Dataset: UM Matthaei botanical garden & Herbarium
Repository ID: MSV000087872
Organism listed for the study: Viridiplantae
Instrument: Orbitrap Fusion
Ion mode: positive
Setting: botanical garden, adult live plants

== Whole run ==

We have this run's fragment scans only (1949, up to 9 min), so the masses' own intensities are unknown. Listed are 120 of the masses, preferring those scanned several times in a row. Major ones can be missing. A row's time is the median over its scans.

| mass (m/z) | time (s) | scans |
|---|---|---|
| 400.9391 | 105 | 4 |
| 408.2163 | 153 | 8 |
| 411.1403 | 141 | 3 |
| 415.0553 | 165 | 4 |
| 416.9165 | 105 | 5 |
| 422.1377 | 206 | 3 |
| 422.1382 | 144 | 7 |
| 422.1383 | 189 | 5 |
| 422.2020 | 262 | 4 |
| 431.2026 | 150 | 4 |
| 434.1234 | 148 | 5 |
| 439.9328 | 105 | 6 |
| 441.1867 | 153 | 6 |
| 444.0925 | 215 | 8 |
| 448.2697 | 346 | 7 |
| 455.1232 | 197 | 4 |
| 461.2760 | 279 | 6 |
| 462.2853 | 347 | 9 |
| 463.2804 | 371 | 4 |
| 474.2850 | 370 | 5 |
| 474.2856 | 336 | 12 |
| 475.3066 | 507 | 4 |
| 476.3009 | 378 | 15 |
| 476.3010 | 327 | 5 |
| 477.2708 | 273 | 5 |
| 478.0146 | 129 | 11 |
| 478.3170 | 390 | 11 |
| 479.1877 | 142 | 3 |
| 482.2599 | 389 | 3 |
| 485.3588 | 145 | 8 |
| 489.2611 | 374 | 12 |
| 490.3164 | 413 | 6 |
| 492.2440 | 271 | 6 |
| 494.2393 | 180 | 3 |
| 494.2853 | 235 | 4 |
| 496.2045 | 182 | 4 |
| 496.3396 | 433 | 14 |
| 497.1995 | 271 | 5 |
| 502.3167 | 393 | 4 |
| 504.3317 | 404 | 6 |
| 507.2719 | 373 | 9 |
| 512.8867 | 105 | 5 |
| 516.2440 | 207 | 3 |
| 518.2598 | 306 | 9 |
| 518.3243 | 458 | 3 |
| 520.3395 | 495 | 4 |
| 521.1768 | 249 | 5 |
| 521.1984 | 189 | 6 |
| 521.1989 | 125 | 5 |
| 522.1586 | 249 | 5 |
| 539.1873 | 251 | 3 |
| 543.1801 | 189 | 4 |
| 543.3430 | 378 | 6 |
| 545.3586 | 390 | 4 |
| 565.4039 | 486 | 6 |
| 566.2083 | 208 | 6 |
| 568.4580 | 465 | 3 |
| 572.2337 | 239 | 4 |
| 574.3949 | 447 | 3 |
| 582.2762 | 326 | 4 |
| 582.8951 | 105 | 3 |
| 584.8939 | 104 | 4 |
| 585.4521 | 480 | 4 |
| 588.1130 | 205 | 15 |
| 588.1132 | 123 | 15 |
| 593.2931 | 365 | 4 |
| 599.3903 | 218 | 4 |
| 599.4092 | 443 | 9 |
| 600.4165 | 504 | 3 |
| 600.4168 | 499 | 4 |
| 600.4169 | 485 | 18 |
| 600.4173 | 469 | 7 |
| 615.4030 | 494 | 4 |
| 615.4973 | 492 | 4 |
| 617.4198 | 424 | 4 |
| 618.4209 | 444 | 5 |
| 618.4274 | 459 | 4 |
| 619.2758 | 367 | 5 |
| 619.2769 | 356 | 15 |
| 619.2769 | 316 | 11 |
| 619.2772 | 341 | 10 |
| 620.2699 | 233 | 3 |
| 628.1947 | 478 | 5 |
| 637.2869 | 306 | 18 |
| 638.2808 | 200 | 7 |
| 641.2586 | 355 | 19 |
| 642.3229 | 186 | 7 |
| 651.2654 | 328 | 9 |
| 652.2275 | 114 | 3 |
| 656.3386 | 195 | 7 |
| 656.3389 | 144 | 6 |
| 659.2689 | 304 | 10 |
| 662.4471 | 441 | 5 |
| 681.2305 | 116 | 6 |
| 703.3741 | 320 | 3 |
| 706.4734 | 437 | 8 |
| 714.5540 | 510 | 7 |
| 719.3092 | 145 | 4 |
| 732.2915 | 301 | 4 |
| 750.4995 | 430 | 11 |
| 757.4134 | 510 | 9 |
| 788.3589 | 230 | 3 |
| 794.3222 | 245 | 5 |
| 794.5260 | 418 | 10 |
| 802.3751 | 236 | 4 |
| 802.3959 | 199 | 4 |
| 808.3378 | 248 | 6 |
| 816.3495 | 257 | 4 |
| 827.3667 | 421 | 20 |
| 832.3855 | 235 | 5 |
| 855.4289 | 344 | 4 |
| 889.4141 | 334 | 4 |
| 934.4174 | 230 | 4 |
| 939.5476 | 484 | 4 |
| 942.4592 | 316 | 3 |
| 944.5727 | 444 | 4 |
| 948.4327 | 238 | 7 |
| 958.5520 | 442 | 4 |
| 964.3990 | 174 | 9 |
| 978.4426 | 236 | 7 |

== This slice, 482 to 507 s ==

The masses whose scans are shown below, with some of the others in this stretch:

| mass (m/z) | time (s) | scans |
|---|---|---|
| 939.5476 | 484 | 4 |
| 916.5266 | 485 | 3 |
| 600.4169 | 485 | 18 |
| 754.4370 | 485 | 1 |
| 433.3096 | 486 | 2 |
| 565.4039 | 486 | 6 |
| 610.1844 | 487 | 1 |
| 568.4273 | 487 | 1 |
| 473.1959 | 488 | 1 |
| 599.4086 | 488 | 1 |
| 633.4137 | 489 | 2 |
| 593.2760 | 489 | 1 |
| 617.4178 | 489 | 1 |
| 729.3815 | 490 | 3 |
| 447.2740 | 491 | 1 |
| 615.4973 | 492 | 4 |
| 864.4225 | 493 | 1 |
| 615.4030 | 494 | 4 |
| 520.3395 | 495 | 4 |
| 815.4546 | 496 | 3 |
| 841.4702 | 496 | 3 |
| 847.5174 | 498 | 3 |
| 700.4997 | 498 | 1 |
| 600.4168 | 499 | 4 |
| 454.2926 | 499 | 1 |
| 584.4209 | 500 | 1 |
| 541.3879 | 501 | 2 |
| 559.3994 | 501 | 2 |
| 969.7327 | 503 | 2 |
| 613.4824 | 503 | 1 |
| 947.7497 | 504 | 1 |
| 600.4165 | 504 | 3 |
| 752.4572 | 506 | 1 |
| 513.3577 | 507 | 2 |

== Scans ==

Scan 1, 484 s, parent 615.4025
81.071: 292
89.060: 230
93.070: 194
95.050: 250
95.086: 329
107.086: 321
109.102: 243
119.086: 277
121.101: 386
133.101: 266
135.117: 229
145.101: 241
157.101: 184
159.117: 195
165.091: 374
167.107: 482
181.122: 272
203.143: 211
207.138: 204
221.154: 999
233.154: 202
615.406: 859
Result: Formula C33H59O8P ([M+H]+), rings plus double bonds: 5. No structure assigned.
Peak assignments:
  615.406 precursor
  233.154 C15H21O2+
  221.154 C14H21O2+
  207.138 C13H19O2+
  203.143 C14H19O+
  181.122 C11H17O2+
  167.107 C10H15O2+
  165.091 C10H13O2+
  159.117 C12H15+
  157.101 C12H13+
  145.101 C11H13+
  135.117 C10H15+
  133.101 C10H13+
  121.101 C9H13+
  119.086 C9H11+
  109.102 C8H13+
  107.086 C8H11+
  95.086 C7H11+
  95.050 C6H7O+
  93.070 C7H9+
  81.071 C6H9+

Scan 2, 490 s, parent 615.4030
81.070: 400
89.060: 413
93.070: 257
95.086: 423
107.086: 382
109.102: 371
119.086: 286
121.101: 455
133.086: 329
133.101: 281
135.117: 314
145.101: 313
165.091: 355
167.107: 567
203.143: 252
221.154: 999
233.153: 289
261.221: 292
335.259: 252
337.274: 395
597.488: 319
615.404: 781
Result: Small ions: 145.101 C11H13+, 135.117 C10H15+, 133.101 C10H13+, 133.086 C6H13O3+, 121.101 C9H13+, 119.086 C9H11+, 109.102 C8H13+, 107.086 C8H11+, 95.086 C7H11+, 93.070 C7H9+, 89.060 C4H9O2+, 81.070 C6H9+. Commonly read as 133.086 (polyethylene glycol unit), 89.060 (polyethylene glycol unit), though other structures fit. Formula candidates: C33H60O8P+ 0.23. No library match.

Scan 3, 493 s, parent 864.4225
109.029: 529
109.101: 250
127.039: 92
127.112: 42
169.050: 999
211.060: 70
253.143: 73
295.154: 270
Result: C40H66NO19+; most likely C40H62O19 as [M+NH4]+. No structure assigned. Confidence 0.94.
Peak assignments:
  295.154 C16H23O5+
  253.143 C14H21O4+
  211.060 C10H11O5+
  169.050 C8H9O4+
  127.112 C8H15O+
  127.039 C6H7O3+
  109.101 C8H13+
  109.029 C6H5O2+

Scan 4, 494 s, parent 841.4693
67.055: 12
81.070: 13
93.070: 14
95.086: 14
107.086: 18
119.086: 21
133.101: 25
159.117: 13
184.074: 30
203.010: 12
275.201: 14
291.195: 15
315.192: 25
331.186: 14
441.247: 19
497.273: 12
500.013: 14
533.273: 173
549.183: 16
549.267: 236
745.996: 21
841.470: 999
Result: Best ion formula, uncertain: C45H70NaO13+. Confidence 0.66.
Peak assignments:
  841.470 precursor
  549.267 C27H42NaO10+
  533.273 C27H42NaO9+
  497.273 C24H42NaO9+
  441.247 C21H38NaO8+
  291.195 C18H27O3+
  275.201 C18H27O2+
  159.117 C12H15+
  133.101 C10H13+
  119.086 C9H11+
  107.086 C8H11+
  95.086 C7H11+
  93.070 C7H9+
  81.070 C6H9+
  67.055 C5H7+

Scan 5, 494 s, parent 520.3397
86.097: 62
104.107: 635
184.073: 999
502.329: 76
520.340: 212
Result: lysophosphatidylcholine; LPC 18:2; C26H50NO7P; [M+H]+.
Peak assignments:
  520.340 precursor
  502.329 C26H49NO6P+ (H2O lost)
  184.073 C5H15NO4P+
  104.107 C5H14NO+
  86.097 C5H12N+

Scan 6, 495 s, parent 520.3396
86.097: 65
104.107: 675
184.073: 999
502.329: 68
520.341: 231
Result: LPC 18:2, C26H50NO7P, [M+H]+; lysophosphatidylcholine by its class-specific fragments.
Peak assignments:
  520.341 precursor
  502.329 C26H49NO6P+ (H2O lost)
  184.073 C5H15NO4P+
  104.107 C5H14NO+
  86.097 C5H12N+

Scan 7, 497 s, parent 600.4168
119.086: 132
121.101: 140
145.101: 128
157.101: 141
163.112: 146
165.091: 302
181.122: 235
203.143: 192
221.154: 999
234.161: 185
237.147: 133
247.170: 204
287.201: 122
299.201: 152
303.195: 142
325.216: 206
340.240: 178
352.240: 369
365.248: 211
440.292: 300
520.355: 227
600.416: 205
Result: Small ions: 163.112 C11H15O+, 157.101 C12H13+, 145.101 C11H13+, 121.101 C9H13+, 119.086 C9H11+. Formula candidates: C36H59NO4P+ 0.11. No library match.

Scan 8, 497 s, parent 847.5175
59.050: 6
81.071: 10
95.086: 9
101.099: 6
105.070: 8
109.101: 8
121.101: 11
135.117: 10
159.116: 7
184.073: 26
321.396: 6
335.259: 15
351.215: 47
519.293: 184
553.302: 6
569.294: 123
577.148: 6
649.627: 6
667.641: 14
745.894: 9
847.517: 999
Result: Small ions: 135.117 C10H15+, 121.101 C9H13+. No formula scored well. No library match.

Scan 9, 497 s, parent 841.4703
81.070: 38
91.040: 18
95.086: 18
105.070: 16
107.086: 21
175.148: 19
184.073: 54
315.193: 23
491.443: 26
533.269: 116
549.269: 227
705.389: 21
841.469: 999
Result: Best ion formula, uncertain: C45H70NaO13+. Confidence 0.66.
Peak assignments:
  841.469 precursor
  549.269 C27H42NaO10+
  315.193 C18H28NaO3+
  175.148 C13H19+
  107.086 C8H11+
  105.070 C8H9+
  95.086 C7H11+
  91.040 C3H7O3+
  81.070 C6H9+

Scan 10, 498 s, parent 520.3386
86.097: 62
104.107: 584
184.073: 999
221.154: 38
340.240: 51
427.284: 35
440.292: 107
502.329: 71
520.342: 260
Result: LPC 18:2, C26H50NO7P, [M+H]+; lysophosphatidylcholine by its class-specific fragments.
Peak assignments:
  520.342 precursor
  502.329 C26H49NO6P+ (H2O lost)
  440.292 C24H43NO4P+
  184.073 C5H15NO4P+
  104.107 C5H14NO+
  86.097 C5H12N+

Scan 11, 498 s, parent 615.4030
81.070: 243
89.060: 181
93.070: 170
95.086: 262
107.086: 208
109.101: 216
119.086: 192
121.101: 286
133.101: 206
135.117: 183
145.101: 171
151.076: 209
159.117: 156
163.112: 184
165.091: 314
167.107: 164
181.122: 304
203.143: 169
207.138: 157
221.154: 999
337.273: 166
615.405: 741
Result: Small ions: 163.112 C11H15O+, 159.117 C12H15+, 151.076 C9H11O2+, 145.101 C11H13+, 135.117 C10H15+, 133.101 C10H13+, 121.101 C9H13+, 119.086 C9H11+, 109.101 C8H13+, 107.086 C8H11+, 95.086 C7H11+, 93.070 C7H9+, 89.060 C4H9O2+, 81.070 C6H9+. Commonly read as 89.060 (polyethylene glycol unit), though other structures fit. No formula scored well. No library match.

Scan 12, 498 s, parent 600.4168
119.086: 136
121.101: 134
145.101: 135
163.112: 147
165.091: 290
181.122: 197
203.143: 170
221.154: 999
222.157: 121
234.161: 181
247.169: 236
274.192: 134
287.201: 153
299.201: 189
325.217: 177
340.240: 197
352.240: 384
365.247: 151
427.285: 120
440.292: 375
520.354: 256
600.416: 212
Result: Small ions: 163.112 C11H15O+, 145.101 C11H13+, 121.101 C9H13+, 119.086 C9H11+. No formula scored well. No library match.

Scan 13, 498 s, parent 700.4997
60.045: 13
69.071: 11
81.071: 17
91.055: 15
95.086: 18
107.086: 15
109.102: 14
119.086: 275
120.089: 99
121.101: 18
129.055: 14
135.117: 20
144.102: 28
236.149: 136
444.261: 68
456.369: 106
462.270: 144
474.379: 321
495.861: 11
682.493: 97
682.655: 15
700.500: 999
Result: Formula C38H69NO10 ([M+H]+), rings plus double bonds: 5. No structure assigned.
Peak assignments:
  700.500 precursor
  474.379 C26H52NO6+
  462.270 C22H40NO9+
  456.369 C26H50NO5+
  444.261 C22H38NO8+
  236.149 C10H22NO5+
  144.102 C7H14NO2+
  135.117 C10H15+
  129.055 C6H9O3+
  121.101 C9H13+
  119.086 C9H11+
  109.102 C8H13+
  107.086 C8H11+
  95.086 C7H11+
  91.055 C7H7+
  81.071 C6H9+
  60.045 C2H6NO+

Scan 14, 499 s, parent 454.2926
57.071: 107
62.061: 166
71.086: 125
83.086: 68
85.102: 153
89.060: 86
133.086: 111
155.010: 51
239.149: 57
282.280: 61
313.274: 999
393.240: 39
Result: Lipid: LPE 16:0 (C21H44NO7P, [M+H]+).
Peak assignments:
  313.274 C19H37O3+
  282.280 C18H36NO+
  155.010 C3H8O5P+
  133.086 C6H13O3+
  89.060 C4H9O2+
  85.102 C6H13+
  83.086 C6H11+
  71.086 C5H11+
  62.061 C2H8NO+
  57.071 C4H9+

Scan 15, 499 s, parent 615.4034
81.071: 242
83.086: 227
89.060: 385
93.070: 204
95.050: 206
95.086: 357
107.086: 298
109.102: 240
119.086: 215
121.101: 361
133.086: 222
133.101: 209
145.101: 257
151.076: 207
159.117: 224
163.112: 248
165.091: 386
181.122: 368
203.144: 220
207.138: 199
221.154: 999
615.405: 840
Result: Small ions: 163.112 C11H15O+, 159.117 C12H15+, 151.076 C9H11O2+, 145.101 C11H13+, 133.101 C10H13+, 133.086 C6H13O3+, 121.101 C9H13+, 119.086 C9H11+, 109.102 C8H13+, 107.086 C8H11+, 95.086 C7H11+, 95.050 C6H7O+, 93.070 C7H9+, 89.060 C4H9O2+. Commonly read as 133.086 (polyethylene glycol unit), 89.060 (polyethylene glycol unit), though other structures fit. No formula scored well. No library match.

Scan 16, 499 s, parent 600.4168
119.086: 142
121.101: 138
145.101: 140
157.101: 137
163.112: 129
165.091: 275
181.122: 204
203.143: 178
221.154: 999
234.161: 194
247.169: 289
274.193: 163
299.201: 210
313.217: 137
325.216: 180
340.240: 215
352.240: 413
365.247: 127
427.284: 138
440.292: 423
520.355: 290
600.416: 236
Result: Small ions: 163.112 C11H15O+, 157.101 C12H13+, 145.101 C11H13+, 121.101 C9H13+, 119.086 C9H11+. Formula candidates: C36H59NO4P+ 0.14. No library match.

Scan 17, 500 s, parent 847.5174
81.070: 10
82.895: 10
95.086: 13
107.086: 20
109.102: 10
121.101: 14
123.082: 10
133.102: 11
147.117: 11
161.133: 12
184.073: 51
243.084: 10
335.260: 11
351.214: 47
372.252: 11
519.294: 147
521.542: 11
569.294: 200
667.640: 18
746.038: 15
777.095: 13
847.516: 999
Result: Small ions: 161.133 C12H17+, 147.117 C11H15+, 133.102 C10H13+, 121.101 C9H13+, 107.086 C8H11+, 95.086 C7H11+, 81.070 C6H9+. No formula scored well. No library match.

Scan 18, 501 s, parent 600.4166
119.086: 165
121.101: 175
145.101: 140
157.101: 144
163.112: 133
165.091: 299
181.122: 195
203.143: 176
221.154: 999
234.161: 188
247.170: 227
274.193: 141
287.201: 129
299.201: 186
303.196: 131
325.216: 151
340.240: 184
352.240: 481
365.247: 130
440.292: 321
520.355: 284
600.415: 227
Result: Small ions: 163.112 C11H15O+, 157.101 C12H13+, 145.101 C11H13+, 121.101 C9H13+, 119.086 C9H11+. No formula scored well. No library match.

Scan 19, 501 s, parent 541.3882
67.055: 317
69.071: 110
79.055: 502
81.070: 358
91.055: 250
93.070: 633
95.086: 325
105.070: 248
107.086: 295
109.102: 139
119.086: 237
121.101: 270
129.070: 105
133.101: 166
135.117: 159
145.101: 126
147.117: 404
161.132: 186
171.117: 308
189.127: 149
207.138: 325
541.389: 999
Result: Ion formula C34H53O5+; adduct and structure open. Confidence 0.98.
Peak assignments:
  541.389 precursor
  207.138 C13H19O2+
  189.127 C13H17O+
  171.117 C13H15+
  161.132 C12H17+
  147.117 C11H15+
  145.101 C11H13+
  135.117 C10H15+
  133.101 C10H13+
  129.070 C10H9+
  121.101 C9H13+
  119.086 C9H11+
  109.102 C8H13+
  107.086 C8H11+
  105.070 C8H9+
  95.086 C7H11+
  93.070 C7H9+
  91.055 C7H7+
  81.070 C6H9+
  79.055 C6H7+
  69.071 C5H9+
  67.055 C5H7+

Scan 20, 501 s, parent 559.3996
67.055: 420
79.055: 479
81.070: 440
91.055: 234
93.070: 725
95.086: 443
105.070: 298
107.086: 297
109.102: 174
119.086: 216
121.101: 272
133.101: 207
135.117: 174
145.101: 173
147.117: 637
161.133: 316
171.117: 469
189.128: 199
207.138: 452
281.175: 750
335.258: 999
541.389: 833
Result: Best ion formula, uncertain: C34H55O6+. Confidence 0.81.
Peak assignments:
  541.389 C34H53O5+ (H2O lost)
  335.258 C21H35O3+
  281.175 C16H25O4+
  207.138 C13H19O2+
  189.128 C13H17O+
  171.117 C13H15+
  161.133 C12H17+
  147.117 C11H15+
  145.101 C11H13+
  135.117 C10H15+
  133.101 C10H13+
  121.101 C9H13+
  119.086 C9H11+
  109.102 C8H13+
  107.086 C8H11+
  105.070 C8H9+
  95.086 C7H11+
  93.070 C7H9+
  91.055 C7H7+
  81.070 C6H9+
  79.055 C6H7+
  67.055 C5H7+

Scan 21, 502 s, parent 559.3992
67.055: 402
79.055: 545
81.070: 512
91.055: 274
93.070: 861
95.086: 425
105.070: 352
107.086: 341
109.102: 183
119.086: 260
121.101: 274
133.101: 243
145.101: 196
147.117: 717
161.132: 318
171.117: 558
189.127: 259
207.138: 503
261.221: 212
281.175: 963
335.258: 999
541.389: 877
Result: Best ion formula, uncertain: C34H55O6+. Confidence 0.81.
Peak assignments:
  541.389 C34H53O5+ (H2O lost)
  335.258 C21H35O3+
  281.175 C16H25O4+
  261.221 C18H29O+
  207.138 C13H19O2+
  189.127 C13H17O+
  171.117 C13H15+
  161.132 C12H17+
  147.117 C11H15+
  145.101 C11H13+
  133.101 C10H13+
  121.101 C9H13+
  119.086 C9H11+
  109.102 C8H13+
  107.086 C8H11+
  105.070 C8H9+
  95.086 C7H11+
  93.070 C7H9+
  91.055 C7H7+
  81.070 C6H9+
  79.055 C6H7+
  67.055 C5H7+

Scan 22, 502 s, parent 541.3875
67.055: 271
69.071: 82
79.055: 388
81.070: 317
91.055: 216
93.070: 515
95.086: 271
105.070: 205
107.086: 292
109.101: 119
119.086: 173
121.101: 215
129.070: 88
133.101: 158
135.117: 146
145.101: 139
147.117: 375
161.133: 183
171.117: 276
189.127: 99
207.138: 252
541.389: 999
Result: Best ion formula, uncertain: C34H53O5+.
Peak assignments:
  541.389 precursor
  207.138 C13H19O2+
  189.127 C13H17O+
  171.117 C13H15+
  161.133 C12H17+
  147.117 C11H15+
  145.101 C11H13+
  135.117 C10H15+
  133.101 C10H13+
  129.070 C10H9+
  121.101 C9H13+
  119.086 C9H11+
  109.101 C8H13+
  107.086 C8H11+
  105.070 C8H9+
  95.086 C7H11+
  93.070 C7H9+
  91.055 C7H7+
  81.070 C6H9+
  79.055 C6H7+
  69.071 C5H9+
  67.055 C5H7+

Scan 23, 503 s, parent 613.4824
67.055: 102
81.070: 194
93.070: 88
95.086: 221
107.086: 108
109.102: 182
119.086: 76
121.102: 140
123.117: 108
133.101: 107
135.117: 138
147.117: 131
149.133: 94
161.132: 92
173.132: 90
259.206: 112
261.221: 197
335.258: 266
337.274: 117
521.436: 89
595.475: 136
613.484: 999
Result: C39H65O5+; most likely C39H64O5 as [M+H]+. No structure assigned. Confidence 0.98. Likely class: Glycerolipids.
Peak assignments:
  613.484 precursor
  595.475 C39H63O4+ (H2O lost)
  521.436 C36H57O2+ (C3H8O3 lost)
  337.274 C21H37O3+
  335.258 C21H35O3+
  261.221 C18H29O+
  259.206 C18H27O+
  173.132 C13H17+
  161.132 C12H17+
  149.133 C11H17+
  147.117 C11H15+
  135.117 C10H15+
  133.101 C10H13+
  123.117 C9H15+
  121.102 C9H13+
  119.086 C9H11+
  109.102 C8H13+
  107.086 C8H11+
  95.086 C7H11+
  93.070 C7H9+
  81.070 C6H9+
  67.055 C5H7+

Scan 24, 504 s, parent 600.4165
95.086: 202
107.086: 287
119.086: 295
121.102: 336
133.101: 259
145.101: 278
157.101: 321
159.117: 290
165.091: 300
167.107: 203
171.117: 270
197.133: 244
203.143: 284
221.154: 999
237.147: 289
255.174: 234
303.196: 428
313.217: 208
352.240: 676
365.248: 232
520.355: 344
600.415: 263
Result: Small ions: 171.117 C13H15+, 159.117 C12H15+, 157.101 C12H13+, 145.101 C11H13+, 133.101 C10H13+, 121.102 C9H13+, 119.086 C9H11+, 107.086 C8H11+, 95.086 C7H11+. No formula scored well. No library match.

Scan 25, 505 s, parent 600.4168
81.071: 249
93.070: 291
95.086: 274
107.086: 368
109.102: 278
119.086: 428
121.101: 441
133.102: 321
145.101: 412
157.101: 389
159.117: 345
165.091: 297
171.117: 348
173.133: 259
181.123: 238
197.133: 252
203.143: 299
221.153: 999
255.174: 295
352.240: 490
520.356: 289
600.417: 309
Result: Small ions: 173.133 C13H17+, 171.117 C13H15+, 159.117 C12H15+, 157.101 C12H13+, 145.101 C11H13+, 133.102 C10H13+, 121.101 C9H13+, 119.086 C9H11+, 109.102 C8H13+, 107.086 C8H11+, 95.086 C7H11+, 93.070 C7H9+. Formula candidates: C36H59NO4P+ 0.09. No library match.

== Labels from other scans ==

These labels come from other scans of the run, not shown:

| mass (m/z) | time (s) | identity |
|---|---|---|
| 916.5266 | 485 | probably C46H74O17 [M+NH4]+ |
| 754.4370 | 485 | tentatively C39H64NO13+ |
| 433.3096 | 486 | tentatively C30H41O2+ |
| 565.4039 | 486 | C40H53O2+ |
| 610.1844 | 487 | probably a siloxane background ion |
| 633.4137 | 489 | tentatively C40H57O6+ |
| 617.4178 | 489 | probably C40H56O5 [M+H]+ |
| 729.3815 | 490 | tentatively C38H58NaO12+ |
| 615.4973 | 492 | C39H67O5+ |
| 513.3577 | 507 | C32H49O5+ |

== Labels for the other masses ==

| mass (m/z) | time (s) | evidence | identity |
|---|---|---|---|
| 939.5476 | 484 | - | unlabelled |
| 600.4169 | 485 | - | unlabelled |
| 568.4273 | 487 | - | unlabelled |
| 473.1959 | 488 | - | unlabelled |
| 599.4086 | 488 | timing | probably [M+H-H2O]+ of the molecule that gives 617.4178 (C40H56O5) |
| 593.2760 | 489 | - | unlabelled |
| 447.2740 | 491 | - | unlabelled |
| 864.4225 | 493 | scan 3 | probably C40H62O19 [M+NH4]+ |
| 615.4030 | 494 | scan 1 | probably C33H59O8P [M+H]+ |
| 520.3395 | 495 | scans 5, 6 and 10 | LPC 18:2, C26H50NO7P [M+H]+ |
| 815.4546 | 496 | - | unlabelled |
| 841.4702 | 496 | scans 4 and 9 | tentatively C45H70NaO13+ |
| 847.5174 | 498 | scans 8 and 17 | unlabelled |
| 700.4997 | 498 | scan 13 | probably C38H69NO10 [M+H]+ |
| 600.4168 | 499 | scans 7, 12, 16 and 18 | unlabelled |
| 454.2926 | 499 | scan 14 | LPE 16:0, C21H44NO7P [M+H]+ |
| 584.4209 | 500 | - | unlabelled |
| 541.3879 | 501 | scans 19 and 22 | C34H53O5+ |
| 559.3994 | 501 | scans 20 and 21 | tentatively C34H55O6+ |
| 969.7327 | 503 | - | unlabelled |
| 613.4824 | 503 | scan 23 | probably C39H64O5 [M+H]+ |
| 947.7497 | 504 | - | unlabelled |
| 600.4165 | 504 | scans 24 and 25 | unlabelled |
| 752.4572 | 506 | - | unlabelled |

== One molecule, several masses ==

- At 489 s, 2 masses probably come from one molecule, C40H56O5: 617.4178 [M+H]+ and 599.4086 [M+H-H2O]+.